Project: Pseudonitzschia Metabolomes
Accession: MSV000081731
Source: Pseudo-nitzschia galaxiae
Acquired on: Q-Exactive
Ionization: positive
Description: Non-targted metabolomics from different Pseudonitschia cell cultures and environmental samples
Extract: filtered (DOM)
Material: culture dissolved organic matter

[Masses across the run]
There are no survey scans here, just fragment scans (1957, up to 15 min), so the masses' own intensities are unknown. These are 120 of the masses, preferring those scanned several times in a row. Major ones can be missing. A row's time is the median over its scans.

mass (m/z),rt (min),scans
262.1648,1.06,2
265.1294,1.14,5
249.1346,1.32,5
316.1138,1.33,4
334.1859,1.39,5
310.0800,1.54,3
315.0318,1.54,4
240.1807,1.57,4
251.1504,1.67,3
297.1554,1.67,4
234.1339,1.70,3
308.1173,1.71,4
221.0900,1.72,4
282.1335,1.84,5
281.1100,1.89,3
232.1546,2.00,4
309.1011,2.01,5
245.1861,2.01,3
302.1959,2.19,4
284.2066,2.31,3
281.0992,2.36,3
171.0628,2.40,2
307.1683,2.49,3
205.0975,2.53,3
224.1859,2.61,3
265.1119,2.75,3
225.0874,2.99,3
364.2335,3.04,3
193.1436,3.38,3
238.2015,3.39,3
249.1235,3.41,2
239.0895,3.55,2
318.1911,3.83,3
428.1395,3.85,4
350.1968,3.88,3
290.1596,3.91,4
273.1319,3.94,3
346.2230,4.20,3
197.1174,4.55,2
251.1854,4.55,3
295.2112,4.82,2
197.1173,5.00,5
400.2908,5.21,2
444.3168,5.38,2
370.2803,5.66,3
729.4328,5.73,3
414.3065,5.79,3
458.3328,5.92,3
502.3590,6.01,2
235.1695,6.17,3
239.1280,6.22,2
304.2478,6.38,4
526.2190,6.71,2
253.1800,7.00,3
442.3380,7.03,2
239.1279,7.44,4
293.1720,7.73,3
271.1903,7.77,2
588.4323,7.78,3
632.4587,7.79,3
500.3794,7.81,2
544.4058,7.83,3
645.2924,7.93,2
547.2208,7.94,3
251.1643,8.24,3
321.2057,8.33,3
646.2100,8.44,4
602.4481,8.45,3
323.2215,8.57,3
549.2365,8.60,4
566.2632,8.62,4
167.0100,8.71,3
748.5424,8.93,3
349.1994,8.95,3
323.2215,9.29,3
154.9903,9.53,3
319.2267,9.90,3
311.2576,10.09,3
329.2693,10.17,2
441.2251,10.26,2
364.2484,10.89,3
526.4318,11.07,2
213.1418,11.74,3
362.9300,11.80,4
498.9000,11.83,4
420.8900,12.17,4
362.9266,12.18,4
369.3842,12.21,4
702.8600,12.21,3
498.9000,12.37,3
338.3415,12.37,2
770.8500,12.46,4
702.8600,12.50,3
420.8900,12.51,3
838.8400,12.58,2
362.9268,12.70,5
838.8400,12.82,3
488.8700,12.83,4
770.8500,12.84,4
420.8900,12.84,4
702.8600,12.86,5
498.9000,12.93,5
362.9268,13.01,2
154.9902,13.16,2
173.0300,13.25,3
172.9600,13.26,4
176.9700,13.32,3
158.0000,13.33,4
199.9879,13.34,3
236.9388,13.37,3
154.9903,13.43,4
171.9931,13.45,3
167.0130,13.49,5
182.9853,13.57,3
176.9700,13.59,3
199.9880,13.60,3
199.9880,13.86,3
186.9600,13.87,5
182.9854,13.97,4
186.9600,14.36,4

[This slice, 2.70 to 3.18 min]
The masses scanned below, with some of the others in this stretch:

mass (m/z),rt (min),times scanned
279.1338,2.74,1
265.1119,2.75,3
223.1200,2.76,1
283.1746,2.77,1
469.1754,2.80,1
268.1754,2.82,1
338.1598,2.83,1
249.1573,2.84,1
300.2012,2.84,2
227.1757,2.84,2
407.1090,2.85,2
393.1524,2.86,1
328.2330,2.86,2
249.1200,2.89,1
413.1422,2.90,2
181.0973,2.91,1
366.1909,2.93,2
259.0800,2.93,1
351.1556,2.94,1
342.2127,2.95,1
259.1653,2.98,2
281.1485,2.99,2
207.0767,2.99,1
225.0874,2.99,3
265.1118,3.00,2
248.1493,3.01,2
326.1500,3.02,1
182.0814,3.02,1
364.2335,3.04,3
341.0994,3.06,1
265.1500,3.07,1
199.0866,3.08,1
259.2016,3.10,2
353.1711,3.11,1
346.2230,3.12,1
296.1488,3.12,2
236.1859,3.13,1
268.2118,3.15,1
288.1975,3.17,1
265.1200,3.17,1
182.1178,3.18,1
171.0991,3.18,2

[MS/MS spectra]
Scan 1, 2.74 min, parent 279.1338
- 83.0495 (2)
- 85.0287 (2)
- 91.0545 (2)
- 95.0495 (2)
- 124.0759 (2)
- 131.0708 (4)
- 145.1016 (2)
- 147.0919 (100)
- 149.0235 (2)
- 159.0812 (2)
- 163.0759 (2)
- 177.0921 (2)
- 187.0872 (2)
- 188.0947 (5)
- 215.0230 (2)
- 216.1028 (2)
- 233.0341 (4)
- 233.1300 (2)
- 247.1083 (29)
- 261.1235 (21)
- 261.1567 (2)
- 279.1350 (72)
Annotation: [M+H]+ of C14H18N2O4, probably alpha-ribazole, Cc1cc2ncn(C3OC(CO)C(O)C3O)c2cc1C. Confidence 0.78.
Ranked candidates for C14H18N2O4 [M+H]+:
0.78 alpha-ribazole, Cc1cc2ncn(C3OC(CO)C(O)C3O)c2cc1C
0.22 not listed
Peaks:
131.0708 C6H11O3+
147.0919 C9H11N2+ from *n1cnc2cc(C)c(C)cc21
247.1083 C13H15N2O3+
261.1235 C14H17N2O3+
279.1350 precursor

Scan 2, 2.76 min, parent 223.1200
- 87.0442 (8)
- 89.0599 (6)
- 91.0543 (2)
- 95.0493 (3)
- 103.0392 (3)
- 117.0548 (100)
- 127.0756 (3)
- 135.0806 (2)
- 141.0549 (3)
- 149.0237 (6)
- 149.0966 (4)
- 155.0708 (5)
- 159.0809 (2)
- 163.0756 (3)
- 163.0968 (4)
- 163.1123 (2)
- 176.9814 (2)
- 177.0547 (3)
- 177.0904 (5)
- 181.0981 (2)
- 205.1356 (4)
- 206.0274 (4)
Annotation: By mass alone: 155.0708 C8H11O3+, 89.0599 C4H9O2+, 87.0442 C4H7O2+.

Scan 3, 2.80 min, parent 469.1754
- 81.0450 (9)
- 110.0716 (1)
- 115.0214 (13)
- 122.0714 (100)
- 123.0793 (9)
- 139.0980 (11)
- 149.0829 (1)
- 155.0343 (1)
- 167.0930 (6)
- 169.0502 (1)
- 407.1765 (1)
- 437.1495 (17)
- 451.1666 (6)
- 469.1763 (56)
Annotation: Neutral losses: CH4O to 437.1495. By mass alone: 167.0930 C7H11N4O+, 139.0980 C6H11N4+, 122.0714 C6H8N3+, 81.0450 C4H5N2+. Tentative formulas, best first: C20H29N4O7S+ 0.27.

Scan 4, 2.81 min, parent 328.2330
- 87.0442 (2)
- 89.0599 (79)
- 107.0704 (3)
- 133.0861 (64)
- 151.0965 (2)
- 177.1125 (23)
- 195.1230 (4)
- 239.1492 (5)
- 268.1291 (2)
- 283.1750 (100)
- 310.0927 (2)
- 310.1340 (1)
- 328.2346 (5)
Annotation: Tentatively CCOCCOCCOCCOCCOCCOCCO (C14H30O7, [M+NH4]+). Confidence 0.63.
Ranked candidates for C14H30O7 [M+NH4]+:
0.63 CCOCCOCCOCCOCCOCCOCCO
0.37 not listed
Peaks:
89.0599 C4H9O2+
133.0861 C6H13O3+
177.1125 C8H17O4+
195.1230 C8H19O5+
239.1492 C10H23O6+
283.1750 C12H27O7+
328.2346 precursor

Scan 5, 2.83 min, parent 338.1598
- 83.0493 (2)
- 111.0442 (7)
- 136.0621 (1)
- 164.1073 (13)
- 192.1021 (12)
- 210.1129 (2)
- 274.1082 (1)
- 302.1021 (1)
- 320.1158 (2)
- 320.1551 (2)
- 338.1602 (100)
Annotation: Ion formula probably C17H24NO6+. Confidence 0.68.
Peaks:
83.0493 C5H7O+
111.0442 C6H7O2+
164.1073 C10H14NO+
192.1021 C11H14NO2+
210.1129 C11H16NO3+
274.1082 C15H16NO4+
338.1602 precursor

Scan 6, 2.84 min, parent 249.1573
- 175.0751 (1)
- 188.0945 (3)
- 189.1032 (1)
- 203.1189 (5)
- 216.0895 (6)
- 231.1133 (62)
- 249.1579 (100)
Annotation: Composition C12H22N2NaO2+; not identified further. Another ion of the same compound would help confirm this.

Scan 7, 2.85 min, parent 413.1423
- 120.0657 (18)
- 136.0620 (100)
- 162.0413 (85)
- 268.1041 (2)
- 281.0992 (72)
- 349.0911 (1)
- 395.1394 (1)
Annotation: [M+H]+ of C15H20N6O8, probably N6-Threonylcarbamoyladenosine, CC(O)C(NC(=O)Nc1ncnc2c1ncn2C1OC(CO)C(O)C1O)C(=O)O. Confidence 0.76. Class: Purine nucleosides.
Ranked candidates for C15H20N6O8 [M+H]+:
0.76 N6-Threonylcarbamoyladenosine, CC(O)C(NC(=O)Nc1ncnc2c1ncn2C1OC(CO)C(O)C1O)C(=O)O
0.24 not listed
Peaks:
120.0657 C4H10NO3+ from *NC(C(=O)O)C(C)O
136.0620 C5H6N5+ protonated adenine
162.0413 C6H4N5O+
281.0992 C10H13N6O4+ from *n1cnc2c(NC(=O)NC(C(=O)O)C(C)O)ncnc21

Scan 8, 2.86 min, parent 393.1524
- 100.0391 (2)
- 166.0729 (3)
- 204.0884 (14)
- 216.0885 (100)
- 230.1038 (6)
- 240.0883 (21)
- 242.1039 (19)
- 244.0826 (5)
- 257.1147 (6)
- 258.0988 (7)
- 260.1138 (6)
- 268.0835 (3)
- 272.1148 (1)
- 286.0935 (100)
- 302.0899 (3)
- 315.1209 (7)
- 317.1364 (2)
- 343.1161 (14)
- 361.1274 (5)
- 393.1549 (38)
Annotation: Ion formula probably C16H21N6O6+. Confidence 0.61.
Ranked candidates for C16H20N6O6 [M+H]+:
0.25 COC(=O)NC(C(=O)OC)C(O)Cc1c(C)nc2n(C)c3nc[nH]c3c(=O)n12
0.03 COC(Cc1c(C)nc2n(C)c3nc[nH]c3c(=O)n12)C(NC(=O)CO)C(=O)O (in silico)
0.72 not listed
Peaks:
204.0884 C9H10N5O+
216.0885 C10H10N5O+
230.1038 C11H12N5O+
240.0883 C12H10N5O+
242.1039 C12H12N5O+
257.1147 C12H13N6O+
258.0988 C12H12N5O2+
286.0935 C13H12N5O3+
315.1209 C14H15N6O3+
343.1161 C15H15N6O4+
361.1274 C15H17N6O5+
393.1549 precursor

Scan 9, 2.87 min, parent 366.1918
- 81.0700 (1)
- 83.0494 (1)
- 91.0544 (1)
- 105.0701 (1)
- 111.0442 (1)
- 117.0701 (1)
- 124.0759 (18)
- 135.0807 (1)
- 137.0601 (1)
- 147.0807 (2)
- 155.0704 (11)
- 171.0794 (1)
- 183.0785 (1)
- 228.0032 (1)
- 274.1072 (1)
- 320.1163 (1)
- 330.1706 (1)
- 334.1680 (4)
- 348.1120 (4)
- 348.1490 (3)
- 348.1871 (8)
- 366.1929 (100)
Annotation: Ion formula probably C19H28NO6+. Confidence 0.65.
Peaks:
81.0700 C6H9+
83.0494 C5H7O+
91.0544 C7H7+
105.0701 C8H9+
111.0442 C6H7O2+
117.0701 C9H9+
124.0759 C7H10NO+
135.0807 C9H11O+
137.0601 C8H9O2+
147.0807 C10H11O+
155.0704 C8H11O3+
330.1706 C19H24NO4+
366.1929 precursor

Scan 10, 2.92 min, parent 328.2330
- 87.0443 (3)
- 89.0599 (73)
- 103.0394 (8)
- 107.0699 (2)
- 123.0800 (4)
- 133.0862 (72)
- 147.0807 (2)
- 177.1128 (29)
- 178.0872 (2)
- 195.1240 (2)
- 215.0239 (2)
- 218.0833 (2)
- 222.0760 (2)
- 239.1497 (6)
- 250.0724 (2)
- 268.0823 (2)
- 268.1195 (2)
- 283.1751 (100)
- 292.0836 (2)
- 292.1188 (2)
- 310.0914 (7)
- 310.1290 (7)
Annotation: Tentatively CCOCCOCCOCCOCCOCCOCCO (C14H30O7, [M+NH4]+). Confidence 0.61. Class: Organooxygen compounds.
Ranked candidates for C14H30O7 [M+NH4]+:
0.61 CCOCCOCCOCCOCCOCCOCCO
0.39 not listed
Peaks:
89.0599 C4H9O2+
103.0394 C4H7O3+
133.0862 C6H13O3+
177.1128 C8H17O4+
239.1497 C10H23O6+
283.1751 C12H27O7+

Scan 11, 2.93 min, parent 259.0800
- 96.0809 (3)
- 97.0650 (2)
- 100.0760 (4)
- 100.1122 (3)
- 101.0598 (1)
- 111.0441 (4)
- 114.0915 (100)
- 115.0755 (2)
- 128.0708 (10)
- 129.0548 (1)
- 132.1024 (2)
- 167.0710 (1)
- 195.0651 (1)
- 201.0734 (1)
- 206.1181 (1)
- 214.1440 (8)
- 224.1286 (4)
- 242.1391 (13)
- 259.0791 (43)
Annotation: By mass alone: 128.0708 C6H10NO2+.

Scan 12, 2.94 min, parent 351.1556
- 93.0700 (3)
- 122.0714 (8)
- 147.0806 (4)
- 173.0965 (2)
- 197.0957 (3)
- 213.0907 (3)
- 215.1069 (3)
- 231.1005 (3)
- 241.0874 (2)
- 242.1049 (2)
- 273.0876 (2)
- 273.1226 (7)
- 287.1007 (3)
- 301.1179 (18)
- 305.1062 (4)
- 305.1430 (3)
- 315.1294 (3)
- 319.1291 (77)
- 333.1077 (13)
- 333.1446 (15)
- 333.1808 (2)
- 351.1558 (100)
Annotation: Likely formula C17H22N2O6 ([M+H]+, ion C17H23N2O6+). Confidence 0.82.
Peaks:
147.0806 C10H11O+
273.1226 C15H17N2O3+
301.1179 C16H17N2O4+
319.1291 C16H19N2O5+
333.1446 C17H21N2O5+
351.1558 precursor

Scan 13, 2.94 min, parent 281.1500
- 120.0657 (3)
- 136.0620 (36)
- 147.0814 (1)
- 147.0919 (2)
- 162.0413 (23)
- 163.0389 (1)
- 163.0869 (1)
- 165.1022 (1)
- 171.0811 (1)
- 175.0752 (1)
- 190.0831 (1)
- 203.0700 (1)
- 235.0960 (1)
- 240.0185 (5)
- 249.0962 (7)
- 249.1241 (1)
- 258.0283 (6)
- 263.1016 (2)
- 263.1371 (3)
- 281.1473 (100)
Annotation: By mass alone: 147.0919 C9H11N2+, 136.0620 C5H6N5+, 120.0657 C4H10NO3+. Commonly read as 136.0620 (protonated adenine), though other structures fit.

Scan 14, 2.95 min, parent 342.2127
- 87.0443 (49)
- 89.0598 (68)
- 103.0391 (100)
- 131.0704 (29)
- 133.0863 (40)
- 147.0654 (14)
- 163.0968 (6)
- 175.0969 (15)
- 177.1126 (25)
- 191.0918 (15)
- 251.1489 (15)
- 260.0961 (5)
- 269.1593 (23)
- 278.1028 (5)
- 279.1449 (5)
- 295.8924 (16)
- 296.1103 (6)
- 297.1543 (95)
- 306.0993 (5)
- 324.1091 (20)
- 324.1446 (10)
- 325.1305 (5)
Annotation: [M+NH4]+ of C14H28O8; a weak lead is CCOC(=O)COCCOCCOCCOCCOCCO or something close to it. Confidence 0.51.
Ranked candidates for C14H28O8 [M+NH4]+:
0.42 CCOC(=O)COCCOCCOCCOCCOCCO
0.58 not listed
Peaks:
87.0443 C4H7O2+
89.0598 C4H9O2+
103.0391 C4H7O3+
131.0704 C6H11O3+
133.0863 C6H13O3+
147.0654 C6H11O4+
163.0968 C7H15O4+
175.0969 C8H15O4+
177.1126 C8H17O4+
251.1489 C11H23O6+
269.1593 C11H25O7+
279.1449 C12H23O7+
297.1543 C12H25O8+

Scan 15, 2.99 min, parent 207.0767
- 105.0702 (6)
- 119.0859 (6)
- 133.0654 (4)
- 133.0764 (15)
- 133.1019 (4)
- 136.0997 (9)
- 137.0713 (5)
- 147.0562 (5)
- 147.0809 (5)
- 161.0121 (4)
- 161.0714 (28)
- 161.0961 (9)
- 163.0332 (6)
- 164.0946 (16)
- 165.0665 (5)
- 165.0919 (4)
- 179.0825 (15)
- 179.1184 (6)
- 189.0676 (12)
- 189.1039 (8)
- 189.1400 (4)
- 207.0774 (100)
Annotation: Ion formula probably C10H11N2O3+. Another ion of the same compound would help confirm this.

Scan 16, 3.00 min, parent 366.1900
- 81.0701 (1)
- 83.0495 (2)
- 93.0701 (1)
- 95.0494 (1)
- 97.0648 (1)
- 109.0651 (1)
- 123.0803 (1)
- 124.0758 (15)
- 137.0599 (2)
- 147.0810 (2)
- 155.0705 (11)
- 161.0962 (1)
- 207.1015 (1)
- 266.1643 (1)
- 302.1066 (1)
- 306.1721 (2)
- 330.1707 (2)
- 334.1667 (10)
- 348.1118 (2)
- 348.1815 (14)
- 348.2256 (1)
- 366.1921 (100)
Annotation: Ion formula probably C19H28NO6+. Confidence 0.65.
Peaks:
81.0701 C6H9+
83.0495 C5H7O+
93.0701 C7H9+
95.0494 C6H7O+
97.0648 C6H9O+
109.0651 C7H9O+
123.0803 C8H11O+
124.0758 C7H10NO+
137.0599 C8H9O2+
147.0810 C10H11O+
155.0705 C8H11O3+
161.0962 C11H13O+
207.1015 C12H15O3+
330.1707 C19H24NO4+
334.1667 C18H24NO5+
348.1815 C19H26NO5+
366.1921 precursor

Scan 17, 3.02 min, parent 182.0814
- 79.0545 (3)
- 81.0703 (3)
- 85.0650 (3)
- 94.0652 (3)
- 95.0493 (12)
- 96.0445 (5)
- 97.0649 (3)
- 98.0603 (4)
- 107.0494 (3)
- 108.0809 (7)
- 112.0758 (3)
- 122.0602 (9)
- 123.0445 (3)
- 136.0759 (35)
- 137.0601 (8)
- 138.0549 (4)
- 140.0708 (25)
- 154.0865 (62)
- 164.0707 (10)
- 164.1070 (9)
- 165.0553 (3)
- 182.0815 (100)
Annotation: Composition C9H12NO3+; not identified further. Confidence 0.99.
Peaks:
79.0545 C6H7+
81.0703 C6H9+
85.0650 C5H9O+
94.0652 C6H8N+
95.0493 C6H7O+
96.0445 C5H6NO+
97.0649 C6H9O+
98.0603 C5H8NO+
107.0494 C7H7O+
108.0809 C7H10N+
112.0758 C6H10NO+
122.0602 C7H8NO+
123.0445 C7H7O2+
136.0759 C8H10NO+
137.0601 C8H9O2+
138.0549 C7H8NO2+
140.0708 C7H10NO2+
154.0865 C8H12NO2+
164.0707 C9H10NO2+
165.0553 C9H9O3+
182.0815 precursor

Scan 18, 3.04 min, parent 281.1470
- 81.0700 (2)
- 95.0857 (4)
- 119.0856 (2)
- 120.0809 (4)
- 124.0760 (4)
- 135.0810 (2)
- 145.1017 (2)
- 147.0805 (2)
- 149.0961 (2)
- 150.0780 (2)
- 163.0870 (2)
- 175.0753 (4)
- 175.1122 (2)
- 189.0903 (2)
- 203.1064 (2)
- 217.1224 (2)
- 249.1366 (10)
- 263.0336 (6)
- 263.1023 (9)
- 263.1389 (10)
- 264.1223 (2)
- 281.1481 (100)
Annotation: Composition C12H22N2NaO4+; not identified further. Another ion of the same compound would help confirm this. Confidence 0.93.
Peaks:
81.0700 C6H9+
95.0857 C7H11+
119.0856 C9H11+
120.0809 C8H10N+
124.0760 C7H10NO+
135.0810 C9H11O+
145.1017 C11H13+
147.0805 C10H11O+
149.0961 C10H13O+
150.0780 C8H10N2O+•
163.0870 C9H11N2O+
175.0753 C11H11O2+
189.0903 C12H13O2+
281.1481 precursor

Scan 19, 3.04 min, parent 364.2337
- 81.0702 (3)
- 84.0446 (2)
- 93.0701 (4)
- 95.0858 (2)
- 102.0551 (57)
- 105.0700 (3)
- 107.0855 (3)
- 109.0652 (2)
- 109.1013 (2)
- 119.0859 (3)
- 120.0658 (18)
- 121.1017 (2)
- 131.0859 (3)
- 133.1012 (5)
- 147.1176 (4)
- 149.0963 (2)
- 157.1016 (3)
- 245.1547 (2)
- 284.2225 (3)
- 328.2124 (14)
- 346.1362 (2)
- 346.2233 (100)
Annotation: Ion formula probably C17H34NO7+. Confidence 0.76.
Peaks:
93.0701 C7H9+
102.0551 C4H8NO2+
120.0658 C4H10NO3+
133.1012 C10H13+
328.2124 C17H30NO5+
346.2233 C17H32NO6+

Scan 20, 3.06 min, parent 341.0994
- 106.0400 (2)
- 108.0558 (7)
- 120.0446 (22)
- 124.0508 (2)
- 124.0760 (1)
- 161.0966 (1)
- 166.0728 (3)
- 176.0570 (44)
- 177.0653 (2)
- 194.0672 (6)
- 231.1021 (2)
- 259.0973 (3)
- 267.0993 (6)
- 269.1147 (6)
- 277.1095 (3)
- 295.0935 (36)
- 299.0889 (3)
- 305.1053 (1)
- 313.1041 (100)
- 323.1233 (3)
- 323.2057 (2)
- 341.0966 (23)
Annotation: Tentatively Nc1nc2ncc(CN(C=O)c3ccc(C(=O)O)cc3)nc2c(=O)[nH]1 (C15H12N6O4, [M+H]+). Confidence 0.55.
Ranked candidates for C15H12N6O4 [M+H]+:
0.55 Nc1nc2ncc(CN(C=O)c3ccc(C(=O)O)cc3)nc2c(=O)[nH]1
0.05 Nc1nc2ncc(CNc3ccc(C(=O)C(=O)O)cc3)nc2c(=O)[nH]1
0.40 not listed
Peaks:
108.0558 C5H6N3+
120.0446 C7H6NO+
176.0570 C7H6N5O+
194.0672 C7H8N5O2+
267.0993 C13H11N6O+
269.1147 C13H13N6O+
295.0935 C14H11N6O2+
313.1041 C14H13N6O3+
341.0966 precursor

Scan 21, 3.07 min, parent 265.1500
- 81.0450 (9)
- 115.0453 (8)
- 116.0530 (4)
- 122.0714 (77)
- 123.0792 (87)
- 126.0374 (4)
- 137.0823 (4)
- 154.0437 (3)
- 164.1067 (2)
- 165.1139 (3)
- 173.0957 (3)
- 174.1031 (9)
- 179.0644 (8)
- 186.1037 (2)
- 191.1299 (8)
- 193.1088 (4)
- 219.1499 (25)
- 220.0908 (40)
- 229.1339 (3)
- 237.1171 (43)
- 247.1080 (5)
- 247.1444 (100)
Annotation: By mass alone: 122.0714 C6H8N3+, 81.0450 C4H5N2+.

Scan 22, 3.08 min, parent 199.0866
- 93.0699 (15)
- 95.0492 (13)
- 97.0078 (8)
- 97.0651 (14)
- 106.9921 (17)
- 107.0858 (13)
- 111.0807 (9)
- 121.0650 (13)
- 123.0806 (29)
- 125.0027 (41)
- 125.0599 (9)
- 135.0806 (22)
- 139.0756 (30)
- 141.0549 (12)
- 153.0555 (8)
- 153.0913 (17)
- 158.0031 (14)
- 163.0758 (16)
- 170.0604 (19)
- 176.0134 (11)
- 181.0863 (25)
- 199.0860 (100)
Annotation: Ion formula probably C12H11N2O+.

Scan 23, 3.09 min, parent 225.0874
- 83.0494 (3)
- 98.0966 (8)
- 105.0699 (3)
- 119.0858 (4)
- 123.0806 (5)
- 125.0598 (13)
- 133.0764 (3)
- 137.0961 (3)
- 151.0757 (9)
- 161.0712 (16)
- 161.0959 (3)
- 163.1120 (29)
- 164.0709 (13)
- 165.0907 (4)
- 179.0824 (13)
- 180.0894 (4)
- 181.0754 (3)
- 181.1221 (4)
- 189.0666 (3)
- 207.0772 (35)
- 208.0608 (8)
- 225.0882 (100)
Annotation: Likely formula C10H12N2O4 ([M+H]+, ion C10H13N2O4+). Confidence 0.73.
Peaks:
83.0494 C5H7O+
105.0699 C8H9+
119.0858 C9H11+
123.0806 C8H11O+
125.0598 C7H9O2+
133.0764 C8H9N2+
137.0961 C9H13O+
151.0757 C9H11O2+
161.0712 C9H9N2O+
164.0709 C9H10NO2+
179.0824 C9H11N2O2+
180.0894 C9H12N2O2+•
189.0666 C10H9N2O2+
207.0772 C10H11N2O3+
208.0608 C10H10NO4+
225.0882 precursor

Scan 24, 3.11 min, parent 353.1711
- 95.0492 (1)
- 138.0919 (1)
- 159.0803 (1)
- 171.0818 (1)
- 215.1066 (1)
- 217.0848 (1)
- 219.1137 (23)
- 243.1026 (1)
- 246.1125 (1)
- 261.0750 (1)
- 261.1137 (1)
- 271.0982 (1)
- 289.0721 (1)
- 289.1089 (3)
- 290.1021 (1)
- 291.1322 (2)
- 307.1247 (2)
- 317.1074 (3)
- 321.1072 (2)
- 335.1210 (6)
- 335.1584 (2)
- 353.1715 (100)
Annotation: Likely formula C17H24N2O6 ([M+H]+, ion C17H25N2O6+). A better scan would help confirm this. Confidence 0.76.
Peaks:
138.0919 C8H12NO+
159.0803 C11H11O+
219.1137 C12H15N2O2+
353.1715 precursor

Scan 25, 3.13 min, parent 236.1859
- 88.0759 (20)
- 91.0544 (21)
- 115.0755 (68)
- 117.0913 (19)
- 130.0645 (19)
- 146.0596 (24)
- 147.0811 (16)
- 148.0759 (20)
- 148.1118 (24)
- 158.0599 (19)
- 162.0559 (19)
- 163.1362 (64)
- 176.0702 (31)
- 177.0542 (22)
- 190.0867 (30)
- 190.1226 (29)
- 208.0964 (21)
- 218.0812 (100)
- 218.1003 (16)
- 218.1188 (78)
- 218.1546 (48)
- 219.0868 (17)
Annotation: Ion formula probably C11H26NO4+. A better scan would help confirm this.

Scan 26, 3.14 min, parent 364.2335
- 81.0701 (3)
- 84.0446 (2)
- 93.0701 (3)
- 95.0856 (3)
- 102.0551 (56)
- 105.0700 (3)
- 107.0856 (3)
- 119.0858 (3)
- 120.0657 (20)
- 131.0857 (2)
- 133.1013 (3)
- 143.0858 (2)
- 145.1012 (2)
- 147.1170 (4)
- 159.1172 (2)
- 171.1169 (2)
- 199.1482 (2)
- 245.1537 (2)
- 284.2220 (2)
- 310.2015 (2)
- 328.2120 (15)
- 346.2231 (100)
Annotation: Ion formula probably C17H34NO7+. Confidence 0.76.
Peaks:
102.0551 C4H8NO2+
120.0657 C4H10NO3+
328.2120 C17H30NO5+
346.2231 C17H32NO6+

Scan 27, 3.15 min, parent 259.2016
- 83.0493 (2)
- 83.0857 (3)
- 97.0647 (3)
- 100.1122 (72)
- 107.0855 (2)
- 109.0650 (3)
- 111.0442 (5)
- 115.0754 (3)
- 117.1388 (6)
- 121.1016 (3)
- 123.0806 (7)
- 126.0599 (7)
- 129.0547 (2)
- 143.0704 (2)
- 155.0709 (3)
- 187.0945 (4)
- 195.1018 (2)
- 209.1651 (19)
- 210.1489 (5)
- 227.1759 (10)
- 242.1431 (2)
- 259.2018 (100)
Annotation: Likely formula C13H26N2O3 ([M+H]+, ion C13H27N2O3+). Confidence 0.97. Class: Fatty Acyls.
Ranked candidates for C13H26N2O3 [M+H]+:
0.45 methyl 6-(6-aminohexylamino)-6-oxohexanoate, COC(=O)CCCCC(=O)NCCCCCCN
0.18 7-(6-aminohexylamino)-7-oxoheptanoic acid, NCCCCCCNC(=O)CCCCCC(=O)O
0.37 not listed
Peaks:
97.0647 C6H9O+
100.1122 C6H14N+
111.0442 C6H7O2+
115.0754 C6H11O2+
117.1388 C6H17N2+
121.1016 C9H13+
123.0806 C8H11O+
209.1651 C12H21N2O+
210.1489 C12H20NO2+
227.1759 C12H23N2O2+
259.2018 precursor

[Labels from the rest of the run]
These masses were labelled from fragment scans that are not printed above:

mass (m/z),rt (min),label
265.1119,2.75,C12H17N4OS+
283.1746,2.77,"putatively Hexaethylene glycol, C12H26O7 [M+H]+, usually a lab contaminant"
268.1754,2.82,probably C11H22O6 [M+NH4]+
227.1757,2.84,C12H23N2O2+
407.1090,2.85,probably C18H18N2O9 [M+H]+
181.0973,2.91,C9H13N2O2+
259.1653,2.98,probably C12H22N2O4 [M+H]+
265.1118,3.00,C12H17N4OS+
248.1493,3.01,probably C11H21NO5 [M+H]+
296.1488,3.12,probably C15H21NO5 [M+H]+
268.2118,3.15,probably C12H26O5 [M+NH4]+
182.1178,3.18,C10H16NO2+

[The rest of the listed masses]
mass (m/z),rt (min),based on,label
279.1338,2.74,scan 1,"likely alpha-ribazole, C14H18N2O4 [M+H]+"
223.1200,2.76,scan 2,no label
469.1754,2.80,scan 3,no label
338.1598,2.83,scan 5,tentatively C17H24NO6+
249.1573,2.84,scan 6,probably C12H22N2NaO2+
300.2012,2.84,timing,"probably [M+NH4]+ of the molecule that gives 283.1746 (putatively Hexaethylene glycol), usually a lab contaminant"
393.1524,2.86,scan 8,tentatively C16H21N6O6+
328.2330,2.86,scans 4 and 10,"tentatively CCOCCOCCOCCOCCOCCOCCO, C14H30O7 [M+NH4]+, usually a lab contaminant"
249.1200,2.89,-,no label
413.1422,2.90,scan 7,"likely N6-Threonylcarbamoyladenosine, C15H20N6O8 [M+H]+"
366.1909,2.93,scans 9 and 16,tentatively C19H28NO6+
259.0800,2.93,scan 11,no label
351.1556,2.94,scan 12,probably C17H22N2O6 [M+H]+
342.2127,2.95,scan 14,"tentatively CCOC(=O)COCCOCCOCCOCCOCCO or an isomer, C14H28O8 [M+NH4]+, usually a lab contaminant"
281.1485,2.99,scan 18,probably C12H22N2NaO4+
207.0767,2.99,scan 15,tentatively C10H11N2O3+
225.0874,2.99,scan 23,probably C10H12N2O4 [M+H]+
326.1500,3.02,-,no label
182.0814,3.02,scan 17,C9H12NO3+
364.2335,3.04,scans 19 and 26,tentatively C17H34NO7+
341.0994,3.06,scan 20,"tentatively Nc1nc2ncc(CN(C=O)c3ccc(C(=O)O)cc3)nc2c(=O)[nH]1, C15H12N6O4 [M+H]+"
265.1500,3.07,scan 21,no label
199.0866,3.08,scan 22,tentatively C12H11N2O+
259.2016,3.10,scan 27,probably C13H26N2O3 [M+H]+
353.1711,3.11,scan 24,probably C17H24N2O6 [M+H]+
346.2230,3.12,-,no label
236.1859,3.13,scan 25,tentatively C11H26NO4+
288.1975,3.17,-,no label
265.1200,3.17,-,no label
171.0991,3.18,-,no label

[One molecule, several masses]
- At 2.77 min, 2 masses probably come from one molecule, putatively Hexaethylene glycol (C12H26O7), usually a lab contaminant: 283.1746 [M+H]+ and 300.2012 [M+NH4]+.